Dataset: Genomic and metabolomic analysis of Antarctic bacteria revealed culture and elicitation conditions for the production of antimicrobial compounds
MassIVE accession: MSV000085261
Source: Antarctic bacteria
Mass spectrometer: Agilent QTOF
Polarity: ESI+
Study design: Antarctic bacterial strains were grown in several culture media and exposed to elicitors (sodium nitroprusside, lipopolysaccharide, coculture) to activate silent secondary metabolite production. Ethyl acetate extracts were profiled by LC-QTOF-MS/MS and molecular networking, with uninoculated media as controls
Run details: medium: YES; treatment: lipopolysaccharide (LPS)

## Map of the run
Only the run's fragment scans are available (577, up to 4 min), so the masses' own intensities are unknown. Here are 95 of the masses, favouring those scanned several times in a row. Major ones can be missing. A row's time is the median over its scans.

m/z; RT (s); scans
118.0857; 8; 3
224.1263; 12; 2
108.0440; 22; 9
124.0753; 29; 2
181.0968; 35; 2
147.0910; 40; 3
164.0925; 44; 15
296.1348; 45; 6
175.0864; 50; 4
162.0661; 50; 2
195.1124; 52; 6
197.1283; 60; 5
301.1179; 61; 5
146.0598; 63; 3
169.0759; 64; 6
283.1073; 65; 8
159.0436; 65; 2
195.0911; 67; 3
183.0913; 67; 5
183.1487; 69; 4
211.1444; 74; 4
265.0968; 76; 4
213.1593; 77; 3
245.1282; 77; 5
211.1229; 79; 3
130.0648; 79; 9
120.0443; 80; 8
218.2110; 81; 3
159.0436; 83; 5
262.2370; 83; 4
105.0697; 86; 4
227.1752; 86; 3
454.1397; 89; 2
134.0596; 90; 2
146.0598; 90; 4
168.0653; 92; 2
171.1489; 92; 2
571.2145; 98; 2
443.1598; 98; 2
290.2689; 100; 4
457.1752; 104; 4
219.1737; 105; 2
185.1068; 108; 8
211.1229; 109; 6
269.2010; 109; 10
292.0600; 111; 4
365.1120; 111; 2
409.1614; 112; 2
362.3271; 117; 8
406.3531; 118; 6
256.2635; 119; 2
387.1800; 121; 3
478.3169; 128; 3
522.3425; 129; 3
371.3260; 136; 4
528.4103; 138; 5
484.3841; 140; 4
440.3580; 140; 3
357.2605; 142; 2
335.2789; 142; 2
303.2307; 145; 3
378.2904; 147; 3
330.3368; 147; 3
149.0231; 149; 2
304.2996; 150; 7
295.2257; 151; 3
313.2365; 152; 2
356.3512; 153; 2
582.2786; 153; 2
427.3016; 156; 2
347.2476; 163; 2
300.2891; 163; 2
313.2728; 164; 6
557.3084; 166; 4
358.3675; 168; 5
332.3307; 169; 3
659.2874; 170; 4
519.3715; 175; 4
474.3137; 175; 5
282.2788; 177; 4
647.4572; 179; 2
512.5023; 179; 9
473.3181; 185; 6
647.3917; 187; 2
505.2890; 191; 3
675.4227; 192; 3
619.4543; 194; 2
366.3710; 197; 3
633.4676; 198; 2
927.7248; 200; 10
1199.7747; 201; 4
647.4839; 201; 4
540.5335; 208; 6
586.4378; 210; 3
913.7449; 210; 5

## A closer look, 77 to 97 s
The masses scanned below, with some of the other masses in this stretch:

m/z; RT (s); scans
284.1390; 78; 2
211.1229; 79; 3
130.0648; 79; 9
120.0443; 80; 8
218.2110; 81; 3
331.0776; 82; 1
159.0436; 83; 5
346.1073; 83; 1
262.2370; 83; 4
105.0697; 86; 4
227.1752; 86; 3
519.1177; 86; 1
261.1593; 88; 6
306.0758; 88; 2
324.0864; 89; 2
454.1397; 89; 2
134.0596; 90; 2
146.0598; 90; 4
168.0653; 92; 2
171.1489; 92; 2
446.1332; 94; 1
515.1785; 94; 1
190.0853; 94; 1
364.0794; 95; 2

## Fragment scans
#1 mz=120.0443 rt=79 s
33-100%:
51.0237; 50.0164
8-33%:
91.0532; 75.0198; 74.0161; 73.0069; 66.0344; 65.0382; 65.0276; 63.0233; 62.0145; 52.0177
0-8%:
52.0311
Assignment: Composition C7H6NO+; not identified further. (p = 0.99).
Fragment ions:
51.0237: C4H3+ (loss of C3H3NO)
52.0177: C3H2N+ (loss of C4H4O)
63.0233: C5H3+ (loss of C2H3NO)
65.0382: C5H5+ (loss of C2HNO)
66.0344: C4H4N+ (loss of C3H2O)

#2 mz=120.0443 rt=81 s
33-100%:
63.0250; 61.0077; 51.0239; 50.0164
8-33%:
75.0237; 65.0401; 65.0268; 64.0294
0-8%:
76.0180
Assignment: C7H6NO+; most likely C7H5NO as [M+H]+. No structure assigned. (p = 0.94).
Fragment ions:
51.0239: C4H3+ (loss of C3H3NO)
Ranked candidates for C7H5NO [M+H]+:
Anthranil, c1ccc2nocc2c1 (0.24)
Phenyl isocyanate, O=C=Nc1ccccc1 (0.12)
Benzisoxazole, c1ccc2oncc2c1 (0.08)
7-azabicyclo[4.2.0]octa-1,3,5-trien-8-one, O=C1Nc2ccccc21 (0.03)
something else (0.53)

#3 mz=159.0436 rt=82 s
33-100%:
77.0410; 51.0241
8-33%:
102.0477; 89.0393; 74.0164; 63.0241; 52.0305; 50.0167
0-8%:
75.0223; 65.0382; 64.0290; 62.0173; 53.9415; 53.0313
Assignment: Composition C10H7O2+; not identified further. (p = 1.00).
Fragment ions:
51.0241: C4H3+
63.0241: C5H3+ (loss of C5H4O2)
89.0393: C7H5+ (loss of C3H2O2)
Ranked candidates for C10H6O2 [M+H]+:
4-oxo-4-phenylbut-2-ynal, O=CC#CC(=O)c1ccccc1 (0.06)
1,4-Naphthoquinone, O=C1C=CC(=O)c2ccccc21 (0.04)
something else (0.90)

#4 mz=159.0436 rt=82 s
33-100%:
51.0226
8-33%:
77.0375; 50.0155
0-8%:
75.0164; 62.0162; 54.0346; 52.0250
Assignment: Composition C10H7O2+; not identified further. (p = 1.00).
Fragment ions:
51.0226: C4H3+
77.0375: C6H5+ (loss of C4H2O2)

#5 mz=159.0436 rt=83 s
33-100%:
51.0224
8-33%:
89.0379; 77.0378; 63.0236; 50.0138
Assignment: Composition C10H7O2+; not identified further. (p = 1.00).
Fragment ions:
51.0224: C4H3+
63.0236: C5H3+ (loss of C5H4O2)
77.0378: C6H5+ (loss of C4H2O2)
89.0379: C7H5+ (loss of C3H2O2)

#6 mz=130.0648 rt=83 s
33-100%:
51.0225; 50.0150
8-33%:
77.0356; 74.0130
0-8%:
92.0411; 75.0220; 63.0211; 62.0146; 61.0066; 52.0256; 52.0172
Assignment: C9H7N, seen as [M+H]+. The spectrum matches Quinoline, c1ccc2ncccc2c1 (MSI level 2). Regioisomers cannot be ruled out by MS2.
Fragment ions:
51.0225: C4H3+ (loss of C5H5N)

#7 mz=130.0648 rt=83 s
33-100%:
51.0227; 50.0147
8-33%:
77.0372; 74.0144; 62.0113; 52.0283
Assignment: Quinoline, C9H7N, [M+H]+, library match (level 2). SMILES c12ccccc1nccc2. Compound class: Quinolines and derivatives.
Fragment ions:
51.0227: C4H3+ (loss of C5H5N)
77.0372: C6H5+ phenyl

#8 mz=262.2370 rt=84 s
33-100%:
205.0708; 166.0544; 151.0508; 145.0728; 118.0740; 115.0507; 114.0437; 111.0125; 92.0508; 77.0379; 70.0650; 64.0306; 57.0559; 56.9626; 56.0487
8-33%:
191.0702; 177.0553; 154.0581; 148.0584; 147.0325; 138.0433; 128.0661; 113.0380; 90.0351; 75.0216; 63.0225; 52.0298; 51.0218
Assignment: Ion formula probably C14H32NO3+. This scan alone may not settle the call. Much of the strong signal is not assigned to this ion.

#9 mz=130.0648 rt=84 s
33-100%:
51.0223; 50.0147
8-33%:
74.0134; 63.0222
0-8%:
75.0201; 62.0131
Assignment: Neutral formula C9H7N ([M+H]+); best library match Quinoline, SMILES c1ccc2ncccc2c1. Regioisomers cannot be ruled out by MS2. (Quinolines and derivatives).
Fragment ions:
51.0223: C4H3+ (loss of C5H5N)
63.0222: C5H3+ (loss of C4H5N)

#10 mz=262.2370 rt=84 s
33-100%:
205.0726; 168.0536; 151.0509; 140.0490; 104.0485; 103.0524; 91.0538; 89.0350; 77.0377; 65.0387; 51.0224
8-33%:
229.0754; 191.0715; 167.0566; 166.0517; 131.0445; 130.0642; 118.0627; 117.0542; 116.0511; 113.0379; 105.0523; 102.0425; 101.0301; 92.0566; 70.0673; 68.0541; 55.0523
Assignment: Ion formula probably C14H32NO3+. This scan alone may not settle the call. Much of the strong signal is not assigned to this ion.

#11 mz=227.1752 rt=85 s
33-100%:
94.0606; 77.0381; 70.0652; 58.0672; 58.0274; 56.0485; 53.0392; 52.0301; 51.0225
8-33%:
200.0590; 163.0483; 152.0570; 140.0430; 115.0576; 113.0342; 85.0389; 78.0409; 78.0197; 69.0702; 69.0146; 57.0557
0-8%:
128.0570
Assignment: Ion formula probably C12H23N2O2+. This scan alone may not settle the call. (p = 0.74).
Fragment ions:
51.0225: C4H3+
53.0392: C4H5+
56.0485: C3H6N+
58.0274: C2H4NO+
69.0702: C5H9+
70.0652: C4H8N+
77.0381: C6H5+
85.0389: C3H5N2O+
113.0342: C4H5N2O2+
Ranked candidates for C12H22N2O2 [M+H]+:
1-N,2-N-bis(prop-2-enoxy)cyclohexane-1,2-diamine, C=CCONC1CCCCC1NOCC=C (0.27)
1-(2-aminoethylamino)-2-cyclooct-2-yn-1-yloxyethanol, NCCNC(O)COC1C#CCCCCC1 (0.03)
something else (0.70)

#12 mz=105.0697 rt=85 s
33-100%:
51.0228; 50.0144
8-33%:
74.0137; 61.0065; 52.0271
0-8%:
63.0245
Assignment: Composition C8H9+; not identified further. (p = 1.00).
Fragment ions:
51.0228: C4H3+ (loss of C4H6)

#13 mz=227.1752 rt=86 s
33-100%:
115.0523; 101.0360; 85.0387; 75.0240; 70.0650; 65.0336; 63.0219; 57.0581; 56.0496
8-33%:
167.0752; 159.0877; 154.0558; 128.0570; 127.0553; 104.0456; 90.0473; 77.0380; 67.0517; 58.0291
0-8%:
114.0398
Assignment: Ion formula probably C12H23N2O2+. This scan alone may not settle the call. (p = 0.69).
Fragment ions:
56.0496: C3H6N+
58.0291: C2H4NO+
63.0219: C5H3+
70.0650: C4H8N+
77.0380: C6H5+
85.0387: C3H5N2O+
115.0523: C9H7+
Ranked candidates for C12H22N2O2 [M+H]+:
1-N,2-N-bis(prop-2-enoxy)cyclohexane-1,2-diamine, C=CCONC1CCCCC1NOCC=C (0.10)
CC(=NOCC(O)CNC(C)(C)C)C1C=C1 (in silico) (0.08)
something else (0.82)

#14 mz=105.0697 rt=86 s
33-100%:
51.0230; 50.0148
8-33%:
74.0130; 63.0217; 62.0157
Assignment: Composition C8H9+; not identified further. (p = 1.00).
Fragment ions:
51.0230: C4H3+ (loss of C4H6)
63.0217: C5H3+ (loss of C3H6)

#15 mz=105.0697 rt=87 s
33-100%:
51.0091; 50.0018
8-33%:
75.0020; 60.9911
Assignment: Ion formula probably C8H9+. This scan alone may not settle the call. Much of the strong signal is not assigned to this ion.

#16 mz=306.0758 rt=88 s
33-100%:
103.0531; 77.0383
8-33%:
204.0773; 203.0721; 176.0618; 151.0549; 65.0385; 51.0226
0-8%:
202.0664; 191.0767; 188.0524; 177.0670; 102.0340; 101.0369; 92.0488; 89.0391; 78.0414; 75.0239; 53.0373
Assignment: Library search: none. Formula candidates: C13H17NNaO4S+, score 0.11. Small ions: 102.0340 C7H4N+, 65.0385 C5H5+.

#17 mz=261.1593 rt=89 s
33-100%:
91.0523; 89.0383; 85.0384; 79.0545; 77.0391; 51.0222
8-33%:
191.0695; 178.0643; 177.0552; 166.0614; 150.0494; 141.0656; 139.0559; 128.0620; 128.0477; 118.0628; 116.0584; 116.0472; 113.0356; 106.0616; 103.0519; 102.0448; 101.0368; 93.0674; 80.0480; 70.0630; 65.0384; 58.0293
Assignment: C15H21N2O2+; most likely C15H20N2O2 as [M+H]+. No structure assigned. This scan alone may not settle the call. (p = 0.75).
Fragment ions:
51.0222: C4H3+
58.0293: C2H4NO+
65.0384: C5H5+
77.0391: C6H5+
79.0545: C6H7+
80.0480: C5H6N+
85.0384: C3H5N2O+
89.0383: C7H5+
91.0523: C7H7+
101.0368: C8H5+
113.0356: C4H5N2O2+
128.0477: C9H6N+
141.0656: C6H9N2O2+

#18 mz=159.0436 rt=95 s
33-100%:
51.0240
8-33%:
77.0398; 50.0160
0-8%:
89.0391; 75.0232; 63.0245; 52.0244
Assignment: Composition C10H7O2+; not identified further. (p = 1.00).
Fragment ions:
51.0240: C4H3+
77.0398: C6H5+ (loss of C4H2O2)
89.0391: C7H5+ (loss of C3H2O2)

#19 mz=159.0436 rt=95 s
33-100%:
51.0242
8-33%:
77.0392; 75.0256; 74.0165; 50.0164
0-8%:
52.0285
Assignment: Composition C10H7O2+; not identified further. (p = 1.00).
Fragment ions:
51.0242: C4H3+
77.0392: C6H5+ (loss of C4H2O2)

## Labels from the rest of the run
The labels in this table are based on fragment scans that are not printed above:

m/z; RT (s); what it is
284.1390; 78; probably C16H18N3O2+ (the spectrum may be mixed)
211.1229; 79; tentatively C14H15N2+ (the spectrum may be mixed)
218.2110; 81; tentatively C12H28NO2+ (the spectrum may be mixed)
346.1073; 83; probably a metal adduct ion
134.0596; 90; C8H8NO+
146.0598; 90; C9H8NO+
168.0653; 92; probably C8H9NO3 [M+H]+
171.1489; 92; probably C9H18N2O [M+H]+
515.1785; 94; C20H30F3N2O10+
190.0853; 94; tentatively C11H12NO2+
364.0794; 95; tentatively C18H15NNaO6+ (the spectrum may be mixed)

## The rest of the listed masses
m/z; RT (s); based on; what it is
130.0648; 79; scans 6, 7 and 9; putatively Quinoline, C9H7N [M+H]+
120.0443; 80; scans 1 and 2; probably C7H5NO [M+H]+
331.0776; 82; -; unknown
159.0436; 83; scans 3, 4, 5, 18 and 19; C10H7O2+
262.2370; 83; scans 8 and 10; tentatively C14H32NO3+ (the spectrum may be mixed)
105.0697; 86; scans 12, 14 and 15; C8H9+
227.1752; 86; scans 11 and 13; tentatively C12H23N2O2+
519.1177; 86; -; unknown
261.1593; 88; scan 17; probably C15H20N2O2 [M+H]+
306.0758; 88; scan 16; unknown
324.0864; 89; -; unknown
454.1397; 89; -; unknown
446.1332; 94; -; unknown